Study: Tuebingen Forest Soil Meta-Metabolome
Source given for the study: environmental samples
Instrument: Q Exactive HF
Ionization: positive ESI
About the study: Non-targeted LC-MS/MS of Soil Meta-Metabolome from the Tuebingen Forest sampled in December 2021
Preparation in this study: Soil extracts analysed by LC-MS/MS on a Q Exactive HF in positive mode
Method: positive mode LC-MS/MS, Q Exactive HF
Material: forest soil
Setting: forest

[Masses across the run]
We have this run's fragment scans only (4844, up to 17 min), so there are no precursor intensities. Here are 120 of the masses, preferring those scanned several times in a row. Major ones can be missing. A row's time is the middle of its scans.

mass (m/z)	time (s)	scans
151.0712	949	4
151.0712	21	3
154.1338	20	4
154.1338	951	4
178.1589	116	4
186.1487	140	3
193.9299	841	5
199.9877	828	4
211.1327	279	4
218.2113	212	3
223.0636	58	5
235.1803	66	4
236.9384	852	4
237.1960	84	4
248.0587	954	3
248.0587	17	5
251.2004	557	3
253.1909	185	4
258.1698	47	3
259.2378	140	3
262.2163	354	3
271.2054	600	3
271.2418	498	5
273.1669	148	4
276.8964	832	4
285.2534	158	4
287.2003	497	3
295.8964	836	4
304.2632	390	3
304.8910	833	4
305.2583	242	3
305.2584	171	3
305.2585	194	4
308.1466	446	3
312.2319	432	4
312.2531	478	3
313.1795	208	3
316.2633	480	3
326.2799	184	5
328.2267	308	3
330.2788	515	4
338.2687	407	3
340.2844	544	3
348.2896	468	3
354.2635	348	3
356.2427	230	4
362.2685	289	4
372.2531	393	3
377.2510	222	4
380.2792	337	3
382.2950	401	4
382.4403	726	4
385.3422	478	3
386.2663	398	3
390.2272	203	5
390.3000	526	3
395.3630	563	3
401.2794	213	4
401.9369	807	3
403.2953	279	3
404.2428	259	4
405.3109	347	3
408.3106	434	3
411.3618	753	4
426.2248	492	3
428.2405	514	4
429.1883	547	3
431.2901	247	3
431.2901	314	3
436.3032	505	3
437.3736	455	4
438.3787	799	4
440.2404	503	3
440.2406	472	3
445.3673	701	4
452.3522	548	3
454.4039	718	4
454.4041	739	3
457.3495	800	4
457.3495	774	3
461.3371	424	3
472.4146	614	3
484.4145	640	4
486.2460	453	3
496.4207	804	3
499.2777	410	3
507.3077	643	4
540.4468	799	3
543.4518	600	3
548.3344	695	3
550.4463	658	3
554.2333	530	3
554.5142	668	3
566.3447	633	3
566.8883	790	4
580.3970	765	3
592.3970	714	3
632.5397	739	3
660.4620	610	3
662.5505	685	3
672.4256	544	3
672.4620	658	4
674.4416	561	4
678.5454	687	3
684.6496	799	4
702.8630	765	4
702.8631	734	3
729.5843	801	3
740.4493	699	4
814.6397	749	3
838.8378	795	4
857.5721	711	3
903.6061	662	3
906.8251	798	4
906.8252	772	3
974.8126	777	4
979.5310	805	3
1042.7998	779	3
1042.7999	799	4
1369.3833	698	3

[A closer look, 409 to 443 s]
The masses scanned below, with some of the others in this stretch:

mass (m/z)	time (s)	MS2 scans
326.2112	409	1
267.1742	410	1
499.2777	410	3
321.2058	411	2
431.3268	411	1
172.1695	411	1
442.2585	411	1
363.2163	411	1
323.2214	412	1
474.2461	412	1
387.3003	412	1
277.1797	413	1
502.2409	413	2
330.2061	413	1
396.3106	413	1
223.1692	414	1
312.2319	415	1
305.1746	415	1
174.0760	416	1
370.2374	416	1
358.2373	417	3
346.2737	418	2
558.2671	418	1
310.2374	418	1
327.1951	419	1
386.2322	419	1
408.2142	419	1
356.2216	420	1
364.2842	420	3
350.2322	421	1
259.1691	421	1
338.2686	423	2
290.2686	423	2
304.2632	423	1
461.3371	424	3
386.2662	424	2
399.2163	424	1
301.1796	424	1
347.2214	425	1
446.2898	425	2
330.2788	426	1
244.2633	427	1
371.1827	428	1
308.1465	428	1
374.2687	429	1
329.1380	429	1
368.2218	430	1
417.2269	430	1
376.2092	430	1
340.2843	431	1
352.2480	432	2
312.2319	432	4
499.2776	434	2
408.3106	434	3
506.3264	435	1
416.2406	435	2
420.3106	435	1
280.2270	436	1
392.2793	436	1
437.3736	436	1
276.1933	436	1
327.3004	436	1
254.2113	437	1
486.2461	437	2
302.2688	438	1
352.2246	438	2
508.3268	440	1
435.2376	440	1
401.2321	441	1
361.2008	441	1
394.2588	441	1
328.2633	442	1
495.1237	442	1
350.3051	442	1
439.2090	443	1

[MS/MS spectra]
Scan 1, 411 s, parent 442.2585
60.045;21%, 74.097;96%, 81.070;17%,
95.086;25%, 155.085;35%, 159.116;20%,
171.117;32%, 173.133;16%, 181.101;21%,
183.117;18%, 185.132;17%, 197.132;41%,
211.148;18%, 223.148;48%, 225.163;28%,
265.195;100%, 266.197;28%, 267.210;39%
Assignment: Best ion formula, uncertain: C26H36NO5+.
Peak formulas, by exact mass:
  265.195 = C20H25+
  225.163 = C17H21+
  223.148 = C17H19+
  211.148 = C16H19+
  197.132 = C15H17+
  185.132 = C14H17+
  183.117 = C14H15+
  181.101 = C14H13+
  171.117 = C13H15+
  155.085 = C12H11+
  95.086 = C7H11+
  81.070 = C6H9+
  74.097 = C4H12N+
  60.045 = C2H6NO+

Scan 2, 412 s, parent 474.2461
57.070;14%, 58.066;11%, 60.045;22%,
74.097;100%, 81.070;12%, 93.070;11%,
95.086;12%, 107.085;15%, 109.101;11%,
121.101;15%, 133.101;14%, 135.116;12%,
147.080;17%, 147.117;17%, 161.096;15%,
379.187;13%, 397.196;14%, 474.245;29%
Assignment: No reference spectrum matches. Formula: undetermined. By mass alone: 109.101 C8H13+, 107.085 C8H11+, 95.086 C7H11+, 93.070 C7H9+, 81.070 C6H9+, 58.066 C3H8N+.

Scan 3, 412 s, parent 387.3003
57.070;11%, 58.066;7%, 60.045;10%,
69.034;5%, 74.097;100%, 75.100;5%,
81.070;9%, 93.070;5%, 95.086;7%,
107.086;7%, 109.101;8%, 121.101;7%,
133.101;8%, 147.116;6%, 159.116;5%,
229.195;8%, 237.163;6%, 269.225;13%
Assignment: Composition C24H39N2O2+; not identified further. Another ion of the same compound would help confirm this.
Peak formulas, by exact mass:
  269.225 = C20H29+
  229.195 = C17H25+
  109.101 = C8H13+
  107.086 = C8H11+
  95.086 = C7H11+
  93.070 = C7H9+
  81.070 = C6H9+
  74.097 = C4H12N+
  69.034 = C4H5O+
  60.045 = C2H6NO+
  58.066 = C3H8N+
  57.070 = C4H9+

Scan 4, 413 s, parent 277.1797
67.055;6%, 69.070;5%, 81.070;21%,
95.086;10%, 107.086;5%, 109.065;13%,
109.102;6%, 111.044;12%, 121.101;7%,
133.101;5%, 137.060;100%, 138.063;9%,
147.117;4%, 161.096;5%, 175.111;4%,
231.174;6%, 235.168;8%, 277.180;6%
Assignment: Composition C17H25O3+; not identified further.
Peak formulas, by exact mass:
  277.180 = precursor
  235.168 = C15H23O2+
  231.174 = C16H23O+
  175.111 = C12H15O+
  161.096 = C11H13O+
  137.060 = C8H9O2+
  111.044 = C6H7O2+
  109.102 = C8H13+
  109.065 = C7H9O+
  107.086 = C8H11+
  95.086 = C7H11+
  81.070 = C6H9+
  69.070 = C5H9+
  67.055 = C5H7+

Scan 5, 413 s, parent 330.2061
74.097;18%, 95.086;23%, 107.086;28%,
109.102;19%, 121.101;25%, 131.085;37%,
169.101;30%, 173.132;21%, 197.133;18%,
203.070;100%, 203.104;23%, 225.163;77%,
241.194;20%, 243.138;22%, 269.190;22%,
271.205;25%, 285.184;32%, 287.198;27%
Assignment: Composition C20H28NO3+; not identified further.
Peak formulas, by exact mass:
  285.184 = C19H25O2+
  269.190 = C19H25O+
  243.138 = C16H19O2+
  225.163 = C17H21+
  203.070 = C12H11O3+
  197.133 = C15H17+
  169.101 = C13H13+
  109.102 = C8H13+
  107.086 = C8H11+
  95.086 = C7H11+

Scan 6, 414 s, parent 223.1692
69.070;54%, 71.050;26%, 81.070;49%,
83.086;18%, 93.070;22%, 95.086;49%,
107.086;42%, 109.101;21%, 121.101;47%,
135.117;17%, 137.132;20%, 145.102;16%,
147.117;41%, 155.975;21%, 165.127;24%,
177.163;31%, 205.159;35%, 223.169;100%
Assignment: Composition C14H23O2+; not identified further.
Peak formulas, by exact mass:
  223.169 = precursor
  205.159 = C14H21O+
  177.163 = C13H21+
  165.127 = C11H17O+
  137.132 = C10H17+
  109.101 = C8H13+
  107.086 = C8H11+
  95.086 = C7H11+
  93.070 = C7H9+
  83.086 = C6H11+
  81.070 = C6H9+
  71.050 = C4H7O+
  69.070 = C5H9+

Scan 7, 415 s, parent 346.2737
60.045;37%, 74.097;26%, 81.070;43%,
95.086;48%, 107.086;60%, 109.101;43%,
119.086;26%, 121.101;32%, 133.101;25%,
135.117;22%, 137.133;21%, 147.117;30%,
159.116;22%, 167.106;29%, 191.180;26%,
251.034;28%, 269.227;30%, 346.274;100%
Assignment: Composition C22H36NO2+; not identified further.
Peak formulas, by exact mass:
  346.274 = precursor
  269.227 = C20H29+
  191.180 = C14H23+
  167.106 = C10H15O2+
  137.133 = C10H17+
  119.086 = C9H11+
  109.101 = C8H13+
  107.086 = C8H11+
  95.086 = C7H11+
  81.070 = C6H9+
  74.097 = C4H12N+
  60.045 = C2H6NO+

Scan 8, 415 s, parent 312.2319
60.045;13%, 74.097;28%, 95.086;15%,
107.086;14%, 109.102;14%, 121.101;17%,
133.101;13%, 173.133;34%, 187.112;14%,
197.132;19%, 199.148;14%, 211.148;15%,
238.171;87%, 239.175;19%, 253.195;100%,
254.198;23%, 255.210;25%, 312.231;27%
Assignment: Composition C21H30NO+; not identified further. May be an in-source fragment.
Peak formulas, by exact mass:
  312.231 = precursor
  255.210 = C19H27+
  253.195 = C19H25+
  238.171 = C18H22+•
  211.148 = C16H19+
  199.148 = C15H19+
  197.132 = C15H17+
  187.112 = C13H15O+
  109.102 = C8H13+
  107.086 = C8H11+
  95.086 = C7H11+
  74.097 = C4H12N+
  60.045 = C2H6NO+

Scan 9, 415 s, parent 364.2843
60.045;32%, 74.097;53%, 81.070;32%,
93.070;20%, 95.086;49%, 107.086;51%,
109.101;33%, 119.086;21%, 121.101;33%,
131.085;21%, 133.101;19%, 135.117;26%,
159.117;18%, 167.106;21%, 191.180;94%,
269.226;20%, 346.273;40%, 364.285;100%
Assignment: Composition C22H38NO3+; not identified further.
Peak formulas, by exact mass:
  364.285 = precursor
  346.273 = C22H36NO2+
  269.226 = C20H29+
  191.180 = C14H23+
  167.106 = C10H15O2+
  119.086 = C9H11+
  109.101 = C8H13+
  107.086 = C8H11+
  95.086 = C7H11+
  93.070 = C7H9+
  81.070 = C6H9+
  74.097 = C4H12N+
  60.045 = C2H6NO+

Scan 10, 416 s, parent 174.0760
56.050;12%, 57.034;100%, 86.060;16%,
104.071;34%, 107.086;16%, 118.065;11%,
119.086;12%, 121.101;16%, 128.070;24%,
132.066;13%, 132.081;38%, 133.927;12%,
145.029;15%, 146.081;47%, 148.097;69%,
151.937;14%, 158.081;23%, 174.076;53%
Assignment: Composition C7H12NO4+; not identified further.
Peak formulas, by exact mass:
  174.076 = precursor
  146.081 = C6H12NO3+
  132.066 = C5H10NO3+
  128.070 = C6H10NO2+
  104.071 = C4H10NO2+
  86.060 = C4H8NO+
  57.034 = C3H5O+
  56.050 = C3H6N+

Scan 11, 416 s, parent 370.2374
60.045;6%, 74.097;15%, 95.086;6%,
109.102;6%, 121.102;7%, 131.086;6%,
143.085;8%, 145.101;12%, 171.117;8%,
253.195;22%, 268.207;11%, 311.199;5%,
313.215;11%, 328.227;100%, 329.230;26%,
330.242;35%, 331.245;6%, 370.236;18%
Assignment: Composition C23H32NO3+; not identified further.
Peak formulas, by exact mass:
  370.236 = precursor
  328.227 = C21H30NO2+
  268.207 = C19H26N+
  253.195 = C19H25+
  171.117 = C13H15+
  143.085 = C11H11+
  109.102 = C8H13+
  95.086 = C7H11+
  74.097 = C4H12N+
  60.045 = C2H6NO+

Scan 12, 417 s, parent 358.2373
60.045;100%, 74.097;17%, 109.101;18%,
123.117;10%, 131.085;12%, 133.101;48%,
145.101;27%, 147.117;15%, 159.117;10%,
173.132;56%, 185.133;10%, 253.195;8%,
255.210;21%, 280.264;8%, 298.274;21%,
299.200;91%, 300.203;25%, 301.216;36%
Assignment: Composition C22H32NO3+; not identified further.
Peak formulas, by exact mass:
  301.216 = C20H29O2+
  299.200 = C20H27O2+
  255.210 = C19H27+
  253.195 = C19H25+
  185.133 = C14H17+
  109.101 = C8H13+
  74.097 = C4H12N+
  60.045 = C2H6NO+

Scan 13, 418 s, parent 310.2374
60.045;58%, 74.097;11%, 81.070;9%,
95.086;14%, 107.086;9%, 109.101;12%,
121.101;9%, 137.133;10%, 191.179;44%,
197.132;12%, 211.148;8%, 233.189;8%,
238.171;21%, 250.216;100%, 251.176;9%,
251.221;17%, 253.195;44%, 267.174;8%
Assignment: Composition C18H32NO3+; not identified further.
Peak formulas, by exact mass:
  250.216 = C16H28NO+
  238.171 = C18H22+•
  233.189 = C16H25O+
  211.148 = C16H19+
  197.132 = C15H17+
  191.179 = C14H23+
  137.133 = C10H17+
  109.101 = C8H13+
  107.086 = C8H11+
  95.086 = C7H11+
  81.070 = C6H9+
  74.097 = C4H12N+
  60.045 = C2H6NO+

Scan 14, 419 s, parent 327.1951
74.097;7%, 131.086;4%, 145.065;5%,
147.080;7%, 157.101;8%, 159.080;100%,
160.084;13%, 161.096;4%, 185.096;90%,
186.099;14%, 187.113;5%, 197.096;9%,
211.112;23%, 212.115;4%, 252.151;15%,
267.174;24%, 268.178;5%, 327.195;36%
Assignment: Composition C21H27O3+; not identified further.
Peak formulas, by exact mass:
  327.195 = precursor
  267.174 = C19H23O+
  252.151 = C18H20O+•
  211.112 = C15H15O+
  197.096 = C14H13O+
  187.113 = C13H15O+
  185.096 = C13H13O+
  161.096 = C11H13O+
  159.080 = C11H11O+
  157.101 = C12H13+
  147.080 = C10H11O+
  145.065 = C10H9O+

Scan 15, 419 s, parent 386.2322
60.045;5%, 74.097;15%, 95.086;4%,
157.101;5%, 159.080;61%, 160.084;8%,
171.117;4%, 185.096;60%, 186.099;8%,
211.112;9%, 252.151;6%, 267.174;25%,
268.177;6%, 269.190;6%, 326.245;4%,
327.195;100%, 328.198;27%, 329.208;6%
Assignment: Best ion formula, uncertain: C23H32NO4+.
Peak formulas, by exact mass:
  327.195 = C21H27O3+
  269.190 = C19H25O+
  267.174 = C19H23O+
  211.112 = C15H15O+
  185.096 = C13H13O+
  159.080 = C11H11O+
  157.101 = C12H13+
  95.086 = C7H11+

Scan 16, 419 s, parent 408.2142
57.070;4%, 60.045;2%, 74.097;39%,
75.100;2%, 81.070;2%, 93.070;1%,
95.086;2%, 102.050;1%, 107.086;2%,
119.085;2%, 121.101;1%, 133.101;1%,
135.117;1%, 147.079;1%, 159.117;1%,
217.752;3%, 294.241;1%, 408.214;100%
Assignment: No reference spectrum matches. Formula: undetermined. By mass alone: 95.086 C7H11+, 81.070 C6H9+, 60.045 C2H6NO+.

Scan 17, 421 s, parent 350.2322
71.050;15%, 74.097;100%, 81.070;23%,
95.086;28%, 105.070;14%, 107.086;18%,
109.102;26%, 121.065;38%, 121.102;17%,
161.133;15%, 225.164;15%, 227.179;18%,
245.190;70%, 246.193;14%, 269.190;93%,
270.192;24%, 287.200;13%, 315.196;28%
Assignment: Composition C20H32NO4+; not identified further.
Peak formulas, by exact mass:
  315.196 = C20H27O3+
  269.190 = C19H25O+
  245.190 = C17H25O+
  227.179 = C17H23+
  225.164 = C17H21+
  161.133 = C12H17+
  121.065 = C8H9O+
  109.102 = C8H13+
  107.086 = C8H11+
  105.070 = C8H9+
  95.086 = C7H11+
  81.070 = C6H9+
  71.050 = C4H7O+

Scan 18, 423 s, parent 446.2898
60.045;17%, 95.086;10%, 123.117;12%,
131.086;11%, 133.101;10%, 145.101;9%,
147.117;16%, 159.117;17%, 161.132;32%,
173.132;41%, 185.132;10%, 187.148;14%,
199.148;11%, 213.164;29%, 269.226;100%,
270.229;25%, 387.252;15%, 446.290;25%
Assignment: Composition C26H40NO5+; not identified further.
Peak formulas, by exact mass:
  446.290 = precursor
  387.252 = C24H35O4+
  269.226 = C20H29+
  213.164 = C16H21+
  199.148 = C15H19+
  187.148 = C14H19+
  185.132 = C14H17+
  161.132 = C12H17+
  95.086 = C7H11+
  60.045 = C2H6NO+

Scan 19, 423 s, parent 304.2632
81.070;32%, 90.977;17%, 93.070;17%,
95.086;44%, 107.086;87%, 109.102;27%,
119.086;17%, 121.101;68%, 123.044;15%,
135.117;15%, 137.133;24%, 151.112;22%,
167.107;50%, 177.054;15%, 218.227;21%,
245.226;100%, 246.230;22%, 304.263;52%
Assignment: Composition C20H34NO+; not identified further.
Peak formulas, by exact mass:
  304.263 = precursor
  245.226 = C18H29+
  151.112 = C10H15O+
  137.133 = C10H17+
  119.086 = C9H11+
  109.102 = C8H13+
  107.086 = C8H11+
  95.086 = C7H11+
  93.070 = C7H9+
  81.070 = C6H9+

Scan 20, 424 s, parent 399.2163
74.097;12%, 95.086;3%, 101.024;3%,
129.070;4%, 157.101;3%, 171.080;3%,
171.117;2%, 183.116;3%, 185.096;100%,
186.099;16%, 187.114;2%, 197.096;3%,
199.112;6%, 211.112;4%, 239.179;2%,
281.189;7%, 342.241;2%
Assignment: Likely formula C24H30O5 ([M+H]+, ion C24H31O5+).
Ranked candidates:
  C=C(C)c1ccc2c(c1)C(=O)CC1C(C)(COC(=O)CCC(=O)O)CCCC21C as [M+H]+ (in silico), p=0.11
  Abiesadine r, CC(C)(O)c1ccc2c(c1)C(=O)CC1C(C)(COC(=O)CCC(=O)O)CCCC21C as [M+H-H2O]+, p=0.10
  CC(=O)c1ccc2c(c1)C=CC1C(C)(CCOC(=O)CCC(=O)O)CCCC21C as [M+H]+ (in silico), p=0.03
  not listed, p=0.76
Peak formulas, by exact mass:
  281.189 = C20H25O+
  199.112 = C14H15O+
  185.096 = C13H13O+
  129.070 = C10H9+

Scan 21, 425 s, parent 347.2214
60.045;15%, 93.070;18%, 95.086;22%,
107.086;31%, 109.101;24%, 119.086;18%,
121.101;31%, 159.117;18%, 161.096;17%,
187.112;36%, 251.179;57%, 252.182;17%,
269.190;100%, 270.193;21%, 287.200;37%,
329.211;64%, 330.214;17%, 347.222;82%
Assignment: Likely formula C21H30O4 ([M+H]+, ion C21H31O4+).
Peak formulas, by exact mass:
  347.222 = precursor
  329.211 = C21H29O3+
  287.200 = C19H27O2+
  269.190 = C19H25O+
  251.179 = C19H23+
  187.112 = C13H15O+
  161.096 = C11H13O+
  119.086 = C9H11+
  109.101 = C8H13+
  107.086 = C8H11+
  95.086 = C7H11+
  93.070 = C7H9+

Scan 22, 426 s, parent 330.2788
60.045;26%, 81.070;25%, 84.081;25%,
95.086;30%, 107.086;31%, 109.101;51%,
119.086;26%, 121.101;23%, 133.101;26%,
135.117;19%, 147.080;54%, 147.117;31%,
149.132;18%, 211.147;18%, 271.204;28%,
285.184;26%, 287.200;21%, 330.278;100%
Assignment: Composition C22H36NO+; not identified further.
Peak formulas, by exact mass:
  330.278 = precursor
  149.132 = C11H17+
  147.080 = C10H11O+
  119.086 = C9H11+
  109.101 = C8H13+
  107.086 = C8H11+
  95.086 = C7H11+
  84.081 = C5H10N+
  81.070 = C6H9+
  60.045 = C2H6NO+

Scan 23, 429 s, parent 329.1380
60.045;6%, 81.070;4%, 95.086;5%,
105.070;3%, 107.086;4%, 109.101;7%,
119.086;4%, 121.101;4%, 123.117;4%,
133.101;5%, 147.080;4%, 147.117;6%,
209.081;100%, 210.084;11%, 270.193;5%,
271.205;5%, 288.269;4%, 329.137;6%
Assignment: Likely formula C19H20O5 ([M+H]+, ion C19H21O5+).
Peak formulas, by exact mass:
  329.137 = precursor
  209.081 = C11H13O4+
  119.086 = C9H11+
  109.101 = C8H13+
  107.086 = C8H11+
  95.086 = C7H11+
  81.070 = C6H9+

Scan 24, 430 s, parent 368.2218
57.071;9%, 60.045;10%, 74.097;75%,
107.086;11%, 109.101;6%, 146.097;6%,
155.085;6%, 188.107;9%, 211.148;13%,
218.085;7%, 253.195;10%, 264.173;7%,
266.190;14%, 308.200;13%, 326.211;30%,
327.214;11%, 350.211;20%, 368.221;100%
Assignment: Composition C23H30NO3+; not identified further.
Peak formulas, by exact mass:
  368.221 = precursor
  350.211 = C23H28NO2+
  326.211 = C21H28NO2+
  266.190 = C19H24N+
  253.195 = C19H25+
  211.148 = C16H19+
  188.107 = C12H14NO+
  155.085 = C12H11+
  146.097 = C10H12N+
  109.101 = C8H13+
  107.086 = C8H11+
  74.097 = C4H12N+
  60.045 = C2H6NO+
  57.071 = C4H9+

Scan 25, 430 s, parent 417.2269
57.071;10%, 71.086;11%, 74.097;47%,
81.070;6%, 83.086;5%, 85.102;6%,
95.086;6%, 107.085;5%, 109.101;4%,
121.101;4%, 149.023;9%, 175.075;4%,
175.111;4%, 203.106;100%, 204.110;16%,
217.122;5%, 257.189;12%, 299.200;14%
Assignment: Likely formula C24H32O6 ([M+H]+, ion C24H33O6+).
Peak formulas, by exact mass:
  299.200 = C20H27O2+
  217.122 = C14H17O2+
  203.106 = C13H15O2+
  175.111 = C12H15O+
  175.075 = C11H11O2+
  149.023 = C8H5O3+
  109.101 = C8H13+
  107.085 = C8H11+
  95.086 = C7H11+
  85.102 = C6H13+
  83.086 = C6H11+
  81.070 = C6H9+
  71.086 = C5H11+
  57.071 = C4H9+

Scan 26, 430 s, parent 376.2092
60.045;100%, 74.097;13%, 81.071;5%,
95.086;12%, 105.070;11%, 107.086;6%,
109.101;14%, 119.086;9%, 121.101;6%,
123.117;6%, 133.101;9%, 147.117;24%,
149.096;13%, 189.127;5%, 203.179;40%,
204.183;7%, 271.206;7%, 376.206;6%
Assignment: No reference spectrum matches. Formula: undetermined. By mass alone: 149.096 C10H13O+, 119.086 C9H11+, 109.101 C8H13+, 107.086 C8H11+, 105.070 C8H9+, 95.086 C7H11+.

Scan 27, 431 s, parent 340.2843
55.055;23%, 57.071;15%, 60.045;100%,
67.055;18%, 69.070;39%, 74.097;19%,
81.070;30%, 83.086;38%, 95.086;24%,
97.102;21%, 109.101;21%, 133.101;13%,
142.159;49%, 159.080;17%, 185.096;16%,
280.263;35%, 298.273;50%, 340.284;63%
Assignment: Composition C20H38NO3+; not identified further.
Peak formulas, by exact mass:
  340.284 = precursor
  298.273 = C18H36NO2+
  280.263 = C18H34NO+
  159.080 = C11H11O+
  142.159 = C9H20N+
  109.101 = C8H13+
  97.102 = C7H13+
  95.086 = C7H11+
  83.086 = C6H11+
  81.070 = C6H9+
  74.097 = C4H12N+
  69.070 = C5H9+
  67.055 = C5H7+
  60.045 = C2H6NO+
  57.071 = C4H9+
  55.055 = C4H7+

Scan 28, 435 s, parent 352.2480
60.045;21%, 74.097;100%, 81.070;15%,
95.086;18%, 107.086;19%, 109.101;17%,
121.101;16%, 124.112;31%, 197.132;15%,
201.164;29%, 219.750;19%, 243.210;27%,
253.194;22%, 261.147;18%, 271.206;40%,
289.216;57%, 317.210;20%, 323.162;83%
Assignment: Composition C20H34NO4+; not identified further.
Peak formulas, by exact mass:
  289.216 = C19H29O2+
  271.206 = C19H27O+
  253.194 = C19H25+
  243.210 = C18H27+
  201.164 = C15H21+
  109.101 = C8H13+
  107.086 = C8H11+
  95.086 = C7H11+
  81.070 = C6H9+

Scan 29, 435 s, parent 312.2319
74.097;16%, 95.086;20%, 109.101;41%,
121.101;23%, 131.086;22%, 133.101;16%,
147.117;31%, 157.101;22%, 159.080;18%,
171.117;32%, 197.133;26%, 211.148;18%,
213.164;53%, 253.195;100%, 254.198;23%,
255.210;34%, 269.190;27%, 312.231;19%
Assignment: Composition C21H30NO+; not identified further.
Peak formulas, by exact mass:
  312.231 = precursor
  269.190 = C19H25O+
  255.210 = C19H27+
  253.195 = C19H25+
  213.164 = C16H21+
  211.148 = C16H19+
  197.133 = C15H17+
  171.117 = C13H15+
  159.080 = C11H11O+
  157.101 = C12H13+
  109.101 = C8H13+
  95.086 = C7H11+
  74.097 = C4H12N+

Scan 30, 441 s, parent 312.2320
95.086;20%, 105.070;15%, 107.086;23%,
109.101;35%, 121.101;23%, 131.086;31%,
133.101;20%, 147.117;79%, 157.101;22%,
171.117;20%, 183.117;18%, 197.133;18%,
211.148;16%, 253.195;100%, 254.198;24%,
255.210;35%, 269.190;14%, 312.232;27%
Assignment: Composition C21H30NO+; not identified further.
Peak formulas, by exact mass:
  312.232 = precursor
  269.190 = C19H25O+
  255.210 = C19H27+
  253.195 = C19H25+
  211.148 = C16H19+
  197.133 = C15H17+
  183.117 = C14H15+
  171.117 = C13H15+
  157.101 = C12H13+
  109.101 = C8H13+
  107.086 = C8H11+
  105.070 = C8H9+
  95.086 = C7H11+

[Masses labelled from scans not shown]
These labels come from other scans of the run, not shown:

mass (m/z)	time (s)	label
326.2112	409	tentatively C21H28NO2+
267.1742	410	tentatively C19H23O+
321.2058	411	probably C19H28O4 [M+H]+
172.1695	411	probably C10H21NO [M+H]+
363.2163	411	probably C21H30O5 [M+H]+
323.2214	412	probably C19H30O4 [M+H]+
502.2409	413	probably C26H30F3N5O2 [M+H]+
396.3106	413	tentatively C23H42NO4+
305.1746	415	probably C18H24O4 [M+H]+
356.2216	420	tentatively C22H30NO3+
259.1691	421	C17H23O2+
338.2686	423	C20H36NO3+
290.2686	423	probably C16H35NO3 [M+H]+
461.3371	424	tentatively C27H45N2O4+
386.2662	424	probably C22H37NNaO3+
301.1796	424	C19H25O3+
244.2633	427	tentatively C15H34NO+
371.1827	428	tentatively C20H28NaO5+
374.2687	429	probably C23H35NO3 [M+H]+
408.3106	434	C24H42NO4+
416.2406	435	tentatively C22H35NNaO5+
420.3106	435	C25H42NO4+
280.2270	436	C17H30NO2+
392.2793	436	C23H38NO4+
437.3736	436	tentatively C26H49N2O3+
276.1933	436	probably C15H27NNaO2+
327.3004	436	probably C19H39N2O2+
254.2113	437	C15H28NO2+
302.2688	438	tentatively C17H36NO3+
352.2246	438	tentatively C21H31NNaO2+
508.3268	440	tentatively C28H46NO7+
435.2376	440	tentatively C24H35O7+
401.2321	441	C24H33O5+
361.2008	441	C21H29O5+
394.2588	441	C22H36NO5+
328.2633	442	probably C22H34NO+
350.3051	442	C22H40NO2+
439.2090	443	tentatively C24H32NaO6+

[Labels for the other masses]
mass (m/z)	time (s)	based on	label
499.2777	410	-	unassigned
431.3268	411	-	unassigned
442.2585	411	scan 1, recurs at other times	tentatively C26H36NO5+ (perhaps background, or a peak's tail)
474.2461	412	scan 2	unassigned
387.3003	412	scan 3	probably C24H39N2O2+
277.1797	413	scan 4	C17H25O3+
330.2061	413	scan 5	C20H28NO3+
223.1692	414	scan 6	C14H23O2+
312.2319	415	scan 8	C21H30NO+
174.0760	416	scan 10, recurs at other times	C7H12NO4+ (perhaps background, or a peak's tail)
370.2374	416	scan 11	C23H32NO3+
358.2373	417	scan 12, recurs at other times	C22H32NO3+ (perhaps background, or a peak's tail)
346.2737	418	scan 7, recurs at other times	C22H36NO2+ (perhaps background, or a peak's tail)
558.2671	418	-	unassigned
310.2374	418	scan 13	C18H32NO3+
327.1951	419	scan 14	C21H27O3+
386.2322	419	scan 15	tentatively C23H32NO4+
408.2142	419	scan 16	unassigned
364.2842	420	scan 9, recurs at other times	C22H38NO3+ (perhaps background, or a peak's tail)
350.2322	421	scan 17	C20H32NO4+
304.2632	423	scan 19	C20H34NO+
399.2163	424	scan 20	probably C24H30O5 [M+H]+
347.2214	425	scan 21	probably C21H30O4 [M+H]+
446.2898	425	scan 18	C26H40NO5+
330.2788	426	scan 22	C22H36NO+
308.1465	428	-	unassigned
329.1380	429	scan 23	probably C19H20O5 [M+H]+
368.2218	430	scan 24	C23H30NO3+
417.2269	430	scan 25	probably C24H32O6 [M+H]+
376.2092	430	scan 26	unassigned
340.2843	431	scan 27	C20H38NO3+
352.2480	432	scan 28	C20H34NO4+
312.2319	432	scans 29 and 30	C21H30NO+
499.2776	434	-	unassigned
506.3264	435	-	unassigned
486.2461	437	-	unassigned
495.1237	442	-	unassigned